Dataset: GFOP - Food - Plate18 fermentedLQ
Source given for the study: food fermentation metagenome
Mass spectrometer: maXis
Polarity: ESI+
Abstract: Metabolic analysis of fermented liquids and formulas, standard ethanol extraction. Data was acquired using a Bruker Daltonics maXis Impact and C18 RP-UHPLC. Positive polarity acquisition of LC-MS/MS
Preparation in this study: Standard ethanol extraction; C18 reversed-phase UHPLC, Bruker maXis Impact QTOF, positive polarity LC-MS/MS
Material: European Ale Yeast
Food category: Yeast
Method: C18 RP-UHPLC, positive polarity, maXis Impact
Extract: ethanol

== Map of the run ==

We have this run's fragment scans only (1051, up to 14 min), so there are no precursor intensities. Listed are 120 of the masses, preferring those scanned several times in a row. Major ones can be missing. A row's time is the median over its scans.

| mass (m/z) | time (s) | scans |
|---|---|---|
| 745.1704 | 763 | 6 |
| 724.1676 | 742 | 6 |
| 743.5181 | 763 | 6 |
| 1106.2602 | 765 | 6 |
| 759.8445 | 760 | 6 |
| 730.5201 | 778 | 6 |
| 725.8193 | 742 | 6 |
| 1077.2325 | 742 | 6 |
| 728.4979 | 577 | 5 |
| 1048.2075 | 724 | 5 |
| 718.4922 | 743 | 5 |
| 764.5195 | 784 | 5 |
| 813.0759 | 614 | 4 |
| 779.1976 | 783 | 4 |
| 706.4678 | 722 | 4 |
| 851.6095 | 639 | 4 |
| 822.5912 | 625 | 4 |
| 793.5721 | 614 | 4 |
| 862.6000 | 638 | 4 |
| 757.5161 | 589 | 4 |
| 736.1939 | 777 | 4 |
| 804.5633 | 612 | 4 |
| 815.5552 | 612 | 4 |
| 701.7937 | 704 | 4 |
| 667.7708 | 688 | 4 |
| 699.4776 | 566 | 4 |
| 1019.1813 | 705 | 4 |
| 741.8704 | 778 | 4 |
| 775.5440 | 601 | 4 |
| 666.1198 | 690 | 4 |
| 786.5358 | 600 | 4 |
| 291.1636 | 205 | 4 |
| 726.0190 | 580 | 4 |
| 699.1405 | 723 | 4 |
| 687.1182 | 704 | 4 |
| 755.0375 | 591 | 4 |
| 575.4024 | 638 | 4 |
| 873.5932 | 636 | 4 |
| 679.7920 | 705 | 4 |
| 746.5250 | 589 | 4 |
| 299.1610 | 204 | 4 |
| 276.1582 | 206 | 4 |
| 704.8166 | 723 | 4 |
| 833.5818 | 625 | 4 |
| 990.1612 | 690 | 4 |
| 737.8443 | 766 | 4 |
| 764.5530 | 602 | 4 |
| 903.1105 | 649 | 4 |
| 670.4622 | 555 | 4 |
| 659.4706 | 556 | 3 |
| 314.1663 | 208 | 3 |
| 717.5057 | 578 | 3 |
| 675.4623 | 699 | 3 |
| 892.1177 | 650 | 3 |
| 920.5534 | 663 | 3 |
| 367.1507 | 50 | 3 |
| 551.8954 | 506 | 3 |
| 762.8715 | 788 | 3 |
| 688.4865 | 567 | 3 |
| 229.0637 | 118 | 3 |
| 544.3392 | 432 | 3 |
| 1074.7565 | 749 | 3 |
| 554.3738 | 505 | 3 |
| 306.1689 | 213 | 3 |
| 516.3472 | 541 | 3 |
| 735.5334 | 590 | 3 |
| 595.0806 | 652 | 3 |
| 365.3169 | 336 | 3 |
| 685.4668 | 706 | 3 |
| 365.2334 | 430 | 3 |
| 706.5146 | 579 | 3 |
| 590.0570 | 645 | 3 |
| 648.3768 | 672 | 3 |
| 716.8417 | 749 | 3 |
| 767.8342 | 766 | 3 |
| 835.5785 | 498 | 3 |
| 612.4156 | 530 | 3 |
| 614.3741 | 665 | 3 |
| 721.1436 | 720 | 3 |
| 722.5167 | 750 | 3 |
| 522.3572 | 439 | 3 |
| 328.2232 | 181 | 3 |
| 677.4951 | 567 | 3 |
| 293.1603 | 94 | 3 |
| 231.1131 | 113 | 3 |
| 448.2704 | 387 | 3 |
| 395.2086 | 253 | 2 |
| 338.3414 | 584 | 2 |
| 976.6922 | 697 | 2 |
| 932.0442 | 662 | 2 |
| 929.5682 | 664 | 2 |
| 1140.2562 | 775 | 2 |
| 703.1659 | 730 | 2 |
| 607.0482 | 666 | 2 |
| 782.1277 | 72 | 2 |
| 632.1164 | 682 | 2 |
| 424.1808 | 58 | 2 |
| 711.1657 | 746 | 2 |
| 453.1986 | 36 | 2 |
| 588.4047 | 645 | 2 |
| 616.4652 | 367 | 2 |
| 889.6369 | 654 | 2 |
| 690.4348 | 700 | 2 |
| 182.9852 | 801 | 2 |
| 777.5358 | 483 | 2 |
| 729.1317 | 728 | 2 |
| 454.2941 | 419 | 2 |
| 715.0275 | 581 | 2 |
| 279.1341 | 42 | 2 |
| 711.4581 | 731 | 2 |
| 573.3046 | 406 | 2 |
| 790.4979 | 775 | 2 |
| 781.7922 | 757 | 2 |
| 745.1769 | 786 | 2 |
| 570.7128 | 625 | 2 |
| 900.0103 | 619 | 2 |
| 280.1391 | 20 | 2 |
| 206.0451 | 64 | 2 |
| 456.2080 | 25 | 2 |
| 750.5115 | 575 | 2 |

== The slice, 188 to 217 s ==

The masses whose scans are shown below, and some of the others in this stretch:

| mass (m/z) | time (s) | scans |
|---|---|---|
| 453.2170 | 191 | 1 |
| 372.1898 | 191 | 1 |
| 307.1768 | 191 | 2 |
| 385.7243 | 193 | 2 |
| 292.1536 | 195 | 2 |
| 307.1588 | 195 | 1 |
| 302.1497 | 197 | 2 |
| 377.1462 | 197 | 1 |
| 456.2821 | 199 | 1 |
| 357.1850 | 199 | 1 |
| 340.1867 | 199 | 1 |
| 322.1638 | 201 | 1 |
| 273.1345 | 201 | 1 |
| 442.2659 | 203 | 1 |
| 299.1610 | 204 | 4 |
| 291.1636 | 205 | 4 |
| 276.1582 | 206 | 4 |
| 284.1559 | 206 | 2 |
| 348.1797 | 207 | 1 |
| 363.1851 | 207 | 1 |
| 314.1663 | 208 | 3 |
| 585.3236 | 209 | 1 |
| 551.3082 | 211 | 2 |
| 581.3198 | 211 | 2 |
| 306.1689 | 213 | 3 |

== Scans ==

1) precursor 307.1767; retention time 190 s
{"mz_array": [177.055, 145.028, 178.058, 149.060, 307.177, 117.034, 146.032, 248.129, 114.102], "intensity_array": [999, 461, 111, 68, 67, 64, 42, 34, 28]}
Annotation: [M+H]+ of Feruloyl agmatine (C15H22N4O3); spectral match. COc1cc(C=CC(=O)NCCCCN=C(N)N)ccc1O Regioisomers cannot be ruled out by MS2.
Peak assignments: 114.102 C5H12N3+ (*CCCCN=C(N)N) | 117.034 C8H5O+ | 145.028 C9H5O2+ | 149.060 C9H9O2+ (*C=Cc1ccc(O)c(OC)c1) | 177.055 C10H9O3+ feruloyl acylium | 248.129 C14H18NO3+ (*CCCCNC(=O)C=Cc1ccc(O)c(OC)c1) | 307.177 C15H23N4O3+ precursor

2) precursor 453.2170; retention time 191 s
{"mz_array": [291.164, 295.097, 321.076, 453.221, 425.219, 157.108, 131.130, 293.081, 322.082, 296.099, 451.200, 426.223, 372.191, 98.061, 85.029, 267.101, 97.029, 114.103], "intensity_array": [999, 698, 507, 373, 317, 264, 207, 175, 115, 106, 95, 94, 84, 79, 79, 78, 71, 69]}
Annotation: Precursor loses C6H10O5 to 291.164. Fragments with one fitting formula: 157.108 C6H13N4O+, 131.130 C5H15N4+, 114.103 C5H12N3+, 98.061 C5H8NO+, 97.029 C5H5O2+, 85.029 C4H5O2+.

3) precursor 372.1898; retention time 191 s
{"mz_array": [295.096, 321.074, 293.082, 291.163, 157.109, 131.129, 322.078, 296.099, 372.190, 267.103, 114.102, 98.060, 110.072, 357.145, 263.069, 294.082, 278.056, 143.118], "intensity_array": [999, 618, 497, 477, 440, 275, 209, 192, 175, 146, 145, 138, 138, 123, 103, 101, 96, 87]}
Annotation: Fragments with one fitting formula: 131.129 C5H15N4+, 114.102 C5H12N3+.

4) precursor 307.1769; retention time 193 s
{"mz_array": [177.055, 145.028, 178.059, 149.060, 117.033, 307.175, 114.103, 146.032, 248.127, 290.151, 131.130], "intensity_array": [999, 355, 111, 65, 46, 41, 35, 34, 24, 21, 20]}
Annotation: [M+H]+ of C15H22N4O3. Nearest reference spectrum Feruloyl agmatine, COc1cc(C=CC(=O)NCCCCN=C(N)N)ccc1O; the fit is partial, so an isomer is as likely.
Peak assignments: 114.103 C5H12N3+ | 117.033 C8H5O+ | 131.130 C5H15N4+ | 145.028 C9H5O2+ | 149.060 C9H9O2+ | 177.055 C10H9O3+ | 290.151 C15H20N3O3+ | 307.175 C15H23N4O3+ precursor

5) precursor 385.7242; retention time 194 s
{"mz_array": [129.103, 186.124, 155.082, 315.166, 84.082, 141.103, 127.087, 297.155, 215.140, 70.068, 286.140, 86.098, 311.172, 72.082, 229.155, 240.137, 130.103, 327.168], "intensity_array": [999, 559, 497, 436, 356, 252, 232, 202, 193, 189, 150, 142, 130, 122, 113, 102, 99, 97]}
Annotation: Fragments with one fitting formula: 141.103 C7H13N2O+, 129.103 C6H13N2O+, 127.087 C6H11N2O+, 84.082 C5H10N+.

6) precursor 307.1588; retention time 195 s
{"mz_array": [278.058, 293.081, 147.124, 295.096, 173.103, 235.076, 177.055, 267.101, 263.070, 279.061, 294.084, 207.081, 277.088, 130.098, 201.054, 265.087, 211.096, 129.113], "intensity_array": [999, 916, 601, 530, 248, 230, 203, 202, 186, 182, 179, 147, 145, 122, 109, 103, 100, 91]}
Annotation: Reads as metal adduct ion.

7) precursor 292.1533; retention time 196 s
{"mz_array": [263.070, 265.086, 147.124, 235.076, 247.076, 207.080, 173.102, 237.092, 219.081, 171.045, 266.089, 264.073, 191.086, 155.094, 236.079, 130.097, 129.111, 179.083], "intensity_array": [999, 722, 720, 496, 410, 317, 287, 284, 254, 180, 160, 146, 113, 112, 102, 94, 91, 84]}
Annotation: Fragments with one fitting formula: 147.124 C5H15N4O+, 130.097 C5H12N3O+.

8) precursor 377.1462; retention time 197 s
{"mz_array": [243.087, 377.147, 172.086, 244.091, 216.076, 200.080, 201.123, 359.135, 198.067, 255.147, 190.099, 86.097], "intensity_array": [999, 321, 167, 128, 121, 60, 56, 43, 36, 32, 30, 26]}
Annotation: C17H20N4O6, [M+H]+: Riboflavin or an isomer (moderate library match). Cc1cc2nc3c(O)nc(=O)nc-3n(CC(O)C(O)C(O)CO)c2cc1C.
Peak assignments: 172.086 C10H10N3+ | 198.067 C11H8N3O+ | 359.135 C17H19N4O5+ | 377.147 C17H21N4O6+ precursor

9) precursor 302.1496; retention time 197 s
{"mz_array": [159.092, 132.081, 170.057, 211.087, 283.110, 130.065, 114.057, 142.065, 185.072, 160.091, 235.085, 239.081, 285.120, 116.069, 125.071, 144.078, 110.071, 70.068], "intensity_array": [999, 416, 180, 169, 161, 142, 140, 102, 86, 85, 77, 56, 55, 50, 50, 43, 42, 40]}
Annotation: [M+H]+ of C16H19N3O3; a weak lead is trp-pro, NC(Cc1c[nH]c2ccccc12)C(=O)N1CCCC1C(=O)O or something close to it.
Peak assignments: 110.071 C5H8N3+ | 125.071 C6H9N2O+ | 130.065 C9H8N+ | 132.081 C9H10N+ | 142.065 C10H8N+ | 144.078 C5H10N3O2+ | 159.092 C10H11N2+ | 185.072 C11H9N2O+ | 211.087 C13H11N2O+ | 239.081 C14H11N2O2+

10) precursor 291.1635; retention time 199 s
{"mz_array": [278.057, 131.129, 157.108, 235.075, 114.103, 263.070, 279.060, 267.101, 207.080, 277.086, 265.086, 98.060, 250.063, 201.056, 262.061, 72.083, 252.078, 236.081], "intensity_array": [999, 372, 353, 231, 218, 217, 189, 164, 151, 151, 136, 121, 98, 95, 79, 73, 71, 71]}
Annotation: Fragments with one fitting formula: 131.129 C5H15N4+.

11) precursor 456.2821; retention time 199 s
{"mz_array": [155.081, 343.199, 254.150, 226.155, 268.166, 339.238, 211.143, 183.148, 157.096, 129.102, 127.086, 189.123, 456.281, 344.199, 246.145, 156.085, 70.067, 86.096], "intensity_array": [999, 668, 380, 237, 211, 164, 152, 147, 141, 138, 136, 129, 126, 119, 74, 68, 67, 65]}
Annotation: Tentative composition C21H38N5O6+.
Peak assignments: 86.096 C5H12N+ | 127.086 C6H11N2O+ | 129.102 C6H13N2O+ | 155.081 C7H11N2O2+ | 189.123 C8H17N2O3+ | 211.143 C9H17N5O+• | 226.155 C11H20N3O2+ | 246.145 C10H20N3O4+ | 254.150 C12H20N3O3+ | 268.166 C13H22N3O3+ | 339.238 C17H31N4O3+ | 343.199 C15H27N4O5+ | 344.199 C19H26N3O3+ | 456.281 C21H38N5O6+ precursor
Ranked candidates for C21H37N5O6 [M+H]+: CC(C)CC(NC(=O)CNC(=O)C(CC(C)C)NC(=O)C1CCCN1C(=O)CN)C(=O)O 10% | CCC(C)C(NC(=O)C(C)NC(=O)C(NC(=O)CNC(=O)C1CCCN1)C(C)C)C(=O)O (in silico) 6% | none of these 84%

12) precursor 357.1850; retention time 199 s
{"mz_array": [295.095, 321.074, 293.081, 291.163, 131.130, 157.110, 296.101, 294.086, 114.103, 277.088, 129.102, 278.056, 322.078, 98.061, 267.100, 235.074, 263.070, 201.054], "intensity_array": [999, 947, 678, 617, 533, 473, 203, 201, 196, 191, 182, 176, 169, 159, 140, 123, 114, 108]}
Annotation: Fragments with one fitting formula: 131.130 C5H15N4+, 98.061 C5H8NO+.

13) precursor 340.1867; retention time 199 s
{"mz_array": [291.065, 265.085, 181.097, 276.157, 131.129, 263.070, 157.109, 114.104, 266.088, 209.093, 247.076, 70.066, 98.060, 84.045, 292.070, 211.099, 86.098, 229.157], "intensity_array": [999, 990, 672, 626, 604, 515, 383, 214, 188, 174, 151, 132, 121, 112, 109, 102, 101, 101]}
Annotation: Fragments with one fitting formula: 131.129 C5H15N4+, 98.060 C5H8NO+, 84.045 C4H6NO+.

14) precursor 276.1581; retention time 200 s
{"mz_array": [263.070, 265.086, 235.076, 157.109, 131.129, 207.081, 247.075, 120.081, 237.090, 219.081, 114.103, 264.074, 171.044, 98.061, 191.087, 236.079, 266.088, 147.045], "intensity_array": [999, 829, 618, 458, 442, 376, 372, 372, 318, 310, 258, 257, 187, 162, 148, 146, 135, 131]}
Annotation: Fragments with one fitting formula: 131.129 C5H15N4+, 120.081 C8H10N+, 98.061 C5H8NO+.

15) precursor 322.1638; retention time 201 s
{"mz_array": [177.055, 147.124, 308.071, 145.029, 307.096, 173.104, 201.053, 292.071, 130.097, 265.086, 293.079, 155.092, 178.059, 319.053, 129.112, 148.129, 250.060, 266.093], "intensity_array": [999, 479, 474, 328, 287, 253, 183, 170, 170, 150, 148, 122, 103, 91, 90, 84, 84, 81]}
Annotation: Fragments with one fitting formula: 155.092 C6H11N4O+, 147.124 C5H15N4O+, 130.097 C5H12N3O+.

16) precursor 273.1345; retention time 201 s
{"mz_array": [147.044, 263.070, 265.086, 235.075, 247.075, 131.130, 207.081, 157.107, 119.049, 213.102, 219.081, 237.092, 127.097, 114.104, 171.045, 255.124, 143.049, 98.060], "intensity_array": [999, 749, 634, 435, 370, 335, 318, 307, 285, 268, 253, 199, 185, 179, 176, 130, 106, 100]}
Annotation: Reads as metal adduct ion.

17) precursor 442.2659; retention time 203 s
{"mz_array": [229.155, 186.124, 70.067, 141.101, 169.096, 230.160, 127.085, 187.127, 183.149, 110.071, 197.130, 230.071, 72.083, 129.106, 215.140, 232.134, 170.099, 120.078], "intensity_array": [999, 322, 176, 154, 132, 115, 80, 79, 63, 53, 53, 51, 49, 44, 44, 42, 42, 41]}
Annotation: Likely formula C20H35N5O6 ([M+H]+, ion C20H36N5O6+).
Peak assignments: 110.071 C5H8N3+ | 169.096 C6H11N5O+• | 183.149 C10H19N2O+ | 186.124 C8H16N3O2+ | 215.140 C10H19N2O3+ | 229.155 C11H21N2O3+ | 230.071 C15H8N3+ | 232.134 C14H18NO2+
Ranked candidates for C20H35N5O6 [M+H]+: CCC(C)C(NC(=O)C1CCCN1C(=O)C(NC(=O)C(N)CC(N)=O)C(C)C)C(=O)O (in silico) 12% | CC(C)CC(NC(=O)C1CCCN1C(=O)C(NC(=O)C(N)CC(N)=O)C(C)C)C(=O)O (in silico) 6% | none of these 82%

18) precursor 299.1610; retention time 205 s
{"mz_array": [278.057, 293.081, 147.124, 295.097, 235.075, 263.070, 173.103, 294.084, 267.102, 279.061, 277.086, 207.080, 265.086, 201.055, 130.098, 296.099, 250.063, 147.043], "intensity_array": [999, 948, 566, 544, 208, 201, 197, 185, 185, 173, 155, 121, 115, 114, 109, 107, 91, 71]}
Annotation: Fragments with one fitting formula: 147.124 C5H15N4O+.

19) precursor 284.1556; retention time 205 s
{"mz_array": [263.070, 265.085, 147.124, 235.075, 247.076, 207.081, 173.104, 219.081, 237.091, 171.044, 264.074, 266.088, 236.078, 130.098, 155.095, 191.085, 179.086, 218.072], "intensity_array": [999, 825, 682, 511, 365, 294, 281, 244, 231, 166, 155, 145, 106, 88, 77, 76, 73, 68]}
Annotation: Fragments with one fitting formula: 147.124 C5H15N4O+.

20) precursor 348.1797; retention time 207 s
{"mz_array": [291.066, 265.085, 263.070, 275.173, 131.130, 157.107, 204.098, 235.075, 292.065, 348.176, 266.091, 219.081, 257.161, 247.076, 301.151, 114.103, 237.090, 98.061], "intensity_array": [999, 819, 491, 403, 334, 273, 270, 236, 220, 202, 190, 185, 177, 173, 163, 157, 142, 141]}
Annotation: Fragments with one fitting formula: 131.130 C5H15N4+, 98.061 C5H8NO+.

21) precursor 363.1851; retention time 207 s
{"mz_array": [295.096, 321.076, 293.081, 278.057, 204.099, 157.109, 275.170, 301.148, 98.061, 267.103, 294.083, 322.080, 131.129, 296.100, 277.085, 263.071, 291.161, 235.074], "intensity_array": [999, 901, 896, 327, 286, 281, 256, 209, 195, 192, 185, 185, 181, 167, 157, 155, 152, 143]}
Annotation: Fragments with one fitting formula: 157.109 C6H13N4O+, 131.129 C5H15N4+, 98.061 C5H8NO+.

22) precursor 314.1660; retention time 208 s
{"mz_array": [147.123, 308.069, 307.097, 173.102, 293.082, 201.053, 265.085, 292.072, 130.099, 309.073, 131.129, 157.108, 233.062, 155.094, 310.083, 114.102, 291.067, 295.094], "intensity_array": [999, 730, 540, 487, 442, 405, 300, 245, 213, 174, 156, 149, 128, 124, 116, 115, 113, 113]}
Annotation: Fragments with one fitting formula: 157.108 C6H13N4O+, 147.123 C5H15N4O+, 131.129 C5H15N4+.

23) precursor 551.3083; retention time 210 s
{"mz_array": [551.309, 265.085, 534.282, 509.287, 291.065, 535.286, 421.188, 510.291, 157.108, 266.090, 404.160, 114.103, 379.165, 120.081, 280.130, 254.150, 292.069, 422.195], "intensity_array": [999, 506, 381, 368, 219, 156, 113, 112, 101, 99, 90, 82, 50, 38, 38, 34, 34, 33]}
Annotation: [M+H]+ of C28H38N8O4; best candidate, uncertain: Hordatine A, NC(N)=NCCCCNC(=O)C=Cc1ccc2c(c1)C(C(=O)NCCCCN=C(N)N)C(c1ccc(O)cc1)O2.
Peak assignments: 114.103 C5H12N3+ | 120.081 C8H10N+ | 157.108 C6H13N4O+ | 254.150 C12H20N3O3+ | 291.065 C18H11O4+ | 421.188 C23H25N4O4+ | 422.195 C21H24N7O3+ | 509.287 C27H37N6O4+ | 534.282 C28H36N7O4+ | 551.309 C28H39N8O4+ precursor
Ranked candidates for C28H38N8O4 [M+H]+: Hordatine A, NC(N)=NCCCCNC(=O)C=Cc1ccc2c(c1)C(C(=O)NCCCCN=C(N)N)C(c1ccc(O)cc1)O2 66% | NNC=NCCCCNC(=O)C=Cc1ccc2c(c1)C(C(=O)NCCCCN=CNN)C(c1ccc(O)cc1)O2 4% | none of these 30%

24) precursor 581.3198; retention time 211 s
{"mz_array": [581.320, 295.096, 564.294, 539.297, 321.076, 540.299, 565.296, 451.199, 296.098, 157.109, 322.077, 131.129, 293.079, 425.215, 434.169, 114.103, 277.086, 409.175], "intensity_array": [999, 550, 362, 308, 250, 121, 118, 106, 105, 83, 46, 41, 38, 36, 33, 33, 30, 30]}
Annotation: [M+H]+ of C29H40N8O5; a weak lead is Hordatine B, COc1cc(C=CC(=O)NCCCCNC(=N)N)cc2c1OC(c1ccc(O)cc1)C2C(=O)NCCCCNC(=N)N or something close to it. Likely class: 2-arylbenzofuran flavonoids.
Peak assignments: 114.103 C5H12N3+ | 131.129 C5H15N4+ | 157.109 C6H13N4O+ | 277.086 C18H13O3+ | 293.079 C14H9N6O2+ | 295.096 C18H15O4+ | 321.076 C19H13O5+ | 451.199 C24H27N4O5+ | 539.297 C28H39N6O5+ | 564.294 C29H38N7O5+ | 581.320 C29H41N8O5+ precursor
Ranked candidates for C29H40N8O5 [M+H]+: Hordatine B, COc1cc(C=CC(=O)NCCCCNC(=N)N)cc2c1OC(c1ccc(O)cc1)C2C(=O)NCCCCNC(=N)N 40% | COc1cc(C2Oc3ccc(C=CC(=O)NCCCCNC(=N)N)cc3C2C(=O)NCCCCNC(=N)N)ccc1O (in silico) 8% | none of these 52%

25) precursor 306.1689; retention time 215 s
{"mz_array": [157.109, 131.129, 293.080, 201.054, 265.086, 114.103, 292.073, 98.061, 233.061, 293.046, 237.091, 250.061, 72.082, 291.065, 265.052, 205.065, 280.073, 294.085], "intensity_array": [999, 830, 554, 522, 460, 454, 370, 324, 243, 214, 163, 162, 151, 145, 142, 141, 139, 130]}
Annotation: Fragments with one fitting formula: 131.129 C5H15N4+, 98.061 C5H8NO+.

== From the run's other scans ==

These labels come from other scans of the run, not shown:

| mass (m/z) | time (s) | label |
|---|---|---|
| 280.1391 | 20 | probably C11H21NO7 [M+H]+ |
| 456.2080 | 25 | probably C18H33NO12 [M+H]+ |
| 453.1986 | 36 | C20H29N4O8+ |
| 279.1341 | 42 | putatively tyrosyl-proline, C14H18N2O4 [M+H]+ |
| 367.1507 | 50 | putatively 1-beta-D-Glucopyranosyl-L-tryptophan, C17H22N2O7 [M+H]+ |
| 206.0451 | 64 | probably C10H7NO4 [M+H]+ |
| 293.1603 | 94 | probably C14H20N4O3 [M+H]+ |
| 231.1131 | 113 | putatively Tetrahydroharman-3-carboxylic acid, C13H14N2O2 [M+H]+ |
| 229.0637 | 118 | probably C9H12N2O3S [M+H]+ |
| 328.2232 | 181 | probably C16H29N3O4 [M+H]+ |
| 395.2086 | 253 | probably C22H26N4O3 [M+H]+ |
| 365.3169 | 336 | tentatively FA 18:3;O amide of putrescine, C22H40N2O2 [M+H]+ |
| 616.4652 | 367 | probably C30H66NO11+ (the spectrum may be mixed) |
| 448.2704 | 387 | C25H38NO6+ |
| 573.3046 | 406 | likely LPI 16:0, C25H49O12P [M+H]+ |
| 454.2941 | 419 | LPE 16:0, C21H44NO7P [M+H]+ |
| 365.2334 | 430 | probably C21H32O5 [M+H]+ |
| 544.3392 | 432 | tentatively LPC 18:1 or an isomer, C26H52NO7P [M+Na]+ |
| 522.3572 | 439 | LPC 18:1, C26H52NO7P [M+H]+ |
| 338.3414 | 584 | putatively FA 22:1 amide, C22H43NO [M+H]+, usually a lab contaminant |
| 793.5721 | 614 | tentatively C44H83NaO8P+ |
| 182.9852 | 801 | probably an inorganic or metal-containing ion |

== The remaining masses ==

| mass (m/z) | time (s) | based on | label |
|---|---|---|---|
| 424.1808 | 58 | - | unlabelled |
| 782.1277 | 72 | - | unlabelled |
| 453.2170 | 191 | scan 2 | unlabelled |
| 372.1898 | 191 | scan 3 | unlabelled |
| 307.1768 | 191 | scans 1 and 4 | putatively Feruloyl agmatine, C15H22N4O3 [M+H]+ |
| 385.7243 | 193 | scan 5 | unlabelled |
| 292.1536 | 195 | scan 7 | unlabelled |
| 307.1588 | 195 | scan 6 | probably a metal adduct ion |
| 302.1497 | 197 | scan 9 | tentatively trp-pro or an isomer, C16H19N3O3 [M+H]+ |
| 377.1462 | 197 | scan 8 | tentatively Riboflavin or an isomer, C17H20N4O6 [M+H]+ |
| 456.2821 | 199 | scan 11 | tentatively C21H38N5O6+ |
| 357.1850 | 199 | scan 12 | unlabelled |
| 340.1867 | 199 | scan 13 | unlabelled |
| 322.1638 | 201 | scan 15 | unlabelled |
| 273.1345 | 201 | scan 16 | probably a metal adduct ion |
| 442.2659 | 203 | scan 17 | probably C20H35N5O6 [M+H]+ |
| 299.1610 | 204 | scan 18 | unlabelled |
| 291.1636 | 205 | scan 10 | unlabelled |
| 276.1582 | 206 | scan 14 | unlabelled |
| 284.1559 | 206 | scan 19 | unlabelled |
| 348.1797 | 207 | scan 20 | unlabelled |
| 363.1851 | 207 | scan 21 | unlabelled |
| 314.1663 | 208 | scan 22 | unlabelled |
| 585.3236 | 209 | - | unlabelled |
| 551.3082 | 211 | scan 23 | tentatively Hordatine A, C28H38N8O4 [M+H]+ |
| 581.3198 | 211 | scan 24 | tentatively Hordatine B or an isomer, C29H40N8O5 [M+H]+ |
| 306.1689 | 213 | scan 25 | unlabelled |
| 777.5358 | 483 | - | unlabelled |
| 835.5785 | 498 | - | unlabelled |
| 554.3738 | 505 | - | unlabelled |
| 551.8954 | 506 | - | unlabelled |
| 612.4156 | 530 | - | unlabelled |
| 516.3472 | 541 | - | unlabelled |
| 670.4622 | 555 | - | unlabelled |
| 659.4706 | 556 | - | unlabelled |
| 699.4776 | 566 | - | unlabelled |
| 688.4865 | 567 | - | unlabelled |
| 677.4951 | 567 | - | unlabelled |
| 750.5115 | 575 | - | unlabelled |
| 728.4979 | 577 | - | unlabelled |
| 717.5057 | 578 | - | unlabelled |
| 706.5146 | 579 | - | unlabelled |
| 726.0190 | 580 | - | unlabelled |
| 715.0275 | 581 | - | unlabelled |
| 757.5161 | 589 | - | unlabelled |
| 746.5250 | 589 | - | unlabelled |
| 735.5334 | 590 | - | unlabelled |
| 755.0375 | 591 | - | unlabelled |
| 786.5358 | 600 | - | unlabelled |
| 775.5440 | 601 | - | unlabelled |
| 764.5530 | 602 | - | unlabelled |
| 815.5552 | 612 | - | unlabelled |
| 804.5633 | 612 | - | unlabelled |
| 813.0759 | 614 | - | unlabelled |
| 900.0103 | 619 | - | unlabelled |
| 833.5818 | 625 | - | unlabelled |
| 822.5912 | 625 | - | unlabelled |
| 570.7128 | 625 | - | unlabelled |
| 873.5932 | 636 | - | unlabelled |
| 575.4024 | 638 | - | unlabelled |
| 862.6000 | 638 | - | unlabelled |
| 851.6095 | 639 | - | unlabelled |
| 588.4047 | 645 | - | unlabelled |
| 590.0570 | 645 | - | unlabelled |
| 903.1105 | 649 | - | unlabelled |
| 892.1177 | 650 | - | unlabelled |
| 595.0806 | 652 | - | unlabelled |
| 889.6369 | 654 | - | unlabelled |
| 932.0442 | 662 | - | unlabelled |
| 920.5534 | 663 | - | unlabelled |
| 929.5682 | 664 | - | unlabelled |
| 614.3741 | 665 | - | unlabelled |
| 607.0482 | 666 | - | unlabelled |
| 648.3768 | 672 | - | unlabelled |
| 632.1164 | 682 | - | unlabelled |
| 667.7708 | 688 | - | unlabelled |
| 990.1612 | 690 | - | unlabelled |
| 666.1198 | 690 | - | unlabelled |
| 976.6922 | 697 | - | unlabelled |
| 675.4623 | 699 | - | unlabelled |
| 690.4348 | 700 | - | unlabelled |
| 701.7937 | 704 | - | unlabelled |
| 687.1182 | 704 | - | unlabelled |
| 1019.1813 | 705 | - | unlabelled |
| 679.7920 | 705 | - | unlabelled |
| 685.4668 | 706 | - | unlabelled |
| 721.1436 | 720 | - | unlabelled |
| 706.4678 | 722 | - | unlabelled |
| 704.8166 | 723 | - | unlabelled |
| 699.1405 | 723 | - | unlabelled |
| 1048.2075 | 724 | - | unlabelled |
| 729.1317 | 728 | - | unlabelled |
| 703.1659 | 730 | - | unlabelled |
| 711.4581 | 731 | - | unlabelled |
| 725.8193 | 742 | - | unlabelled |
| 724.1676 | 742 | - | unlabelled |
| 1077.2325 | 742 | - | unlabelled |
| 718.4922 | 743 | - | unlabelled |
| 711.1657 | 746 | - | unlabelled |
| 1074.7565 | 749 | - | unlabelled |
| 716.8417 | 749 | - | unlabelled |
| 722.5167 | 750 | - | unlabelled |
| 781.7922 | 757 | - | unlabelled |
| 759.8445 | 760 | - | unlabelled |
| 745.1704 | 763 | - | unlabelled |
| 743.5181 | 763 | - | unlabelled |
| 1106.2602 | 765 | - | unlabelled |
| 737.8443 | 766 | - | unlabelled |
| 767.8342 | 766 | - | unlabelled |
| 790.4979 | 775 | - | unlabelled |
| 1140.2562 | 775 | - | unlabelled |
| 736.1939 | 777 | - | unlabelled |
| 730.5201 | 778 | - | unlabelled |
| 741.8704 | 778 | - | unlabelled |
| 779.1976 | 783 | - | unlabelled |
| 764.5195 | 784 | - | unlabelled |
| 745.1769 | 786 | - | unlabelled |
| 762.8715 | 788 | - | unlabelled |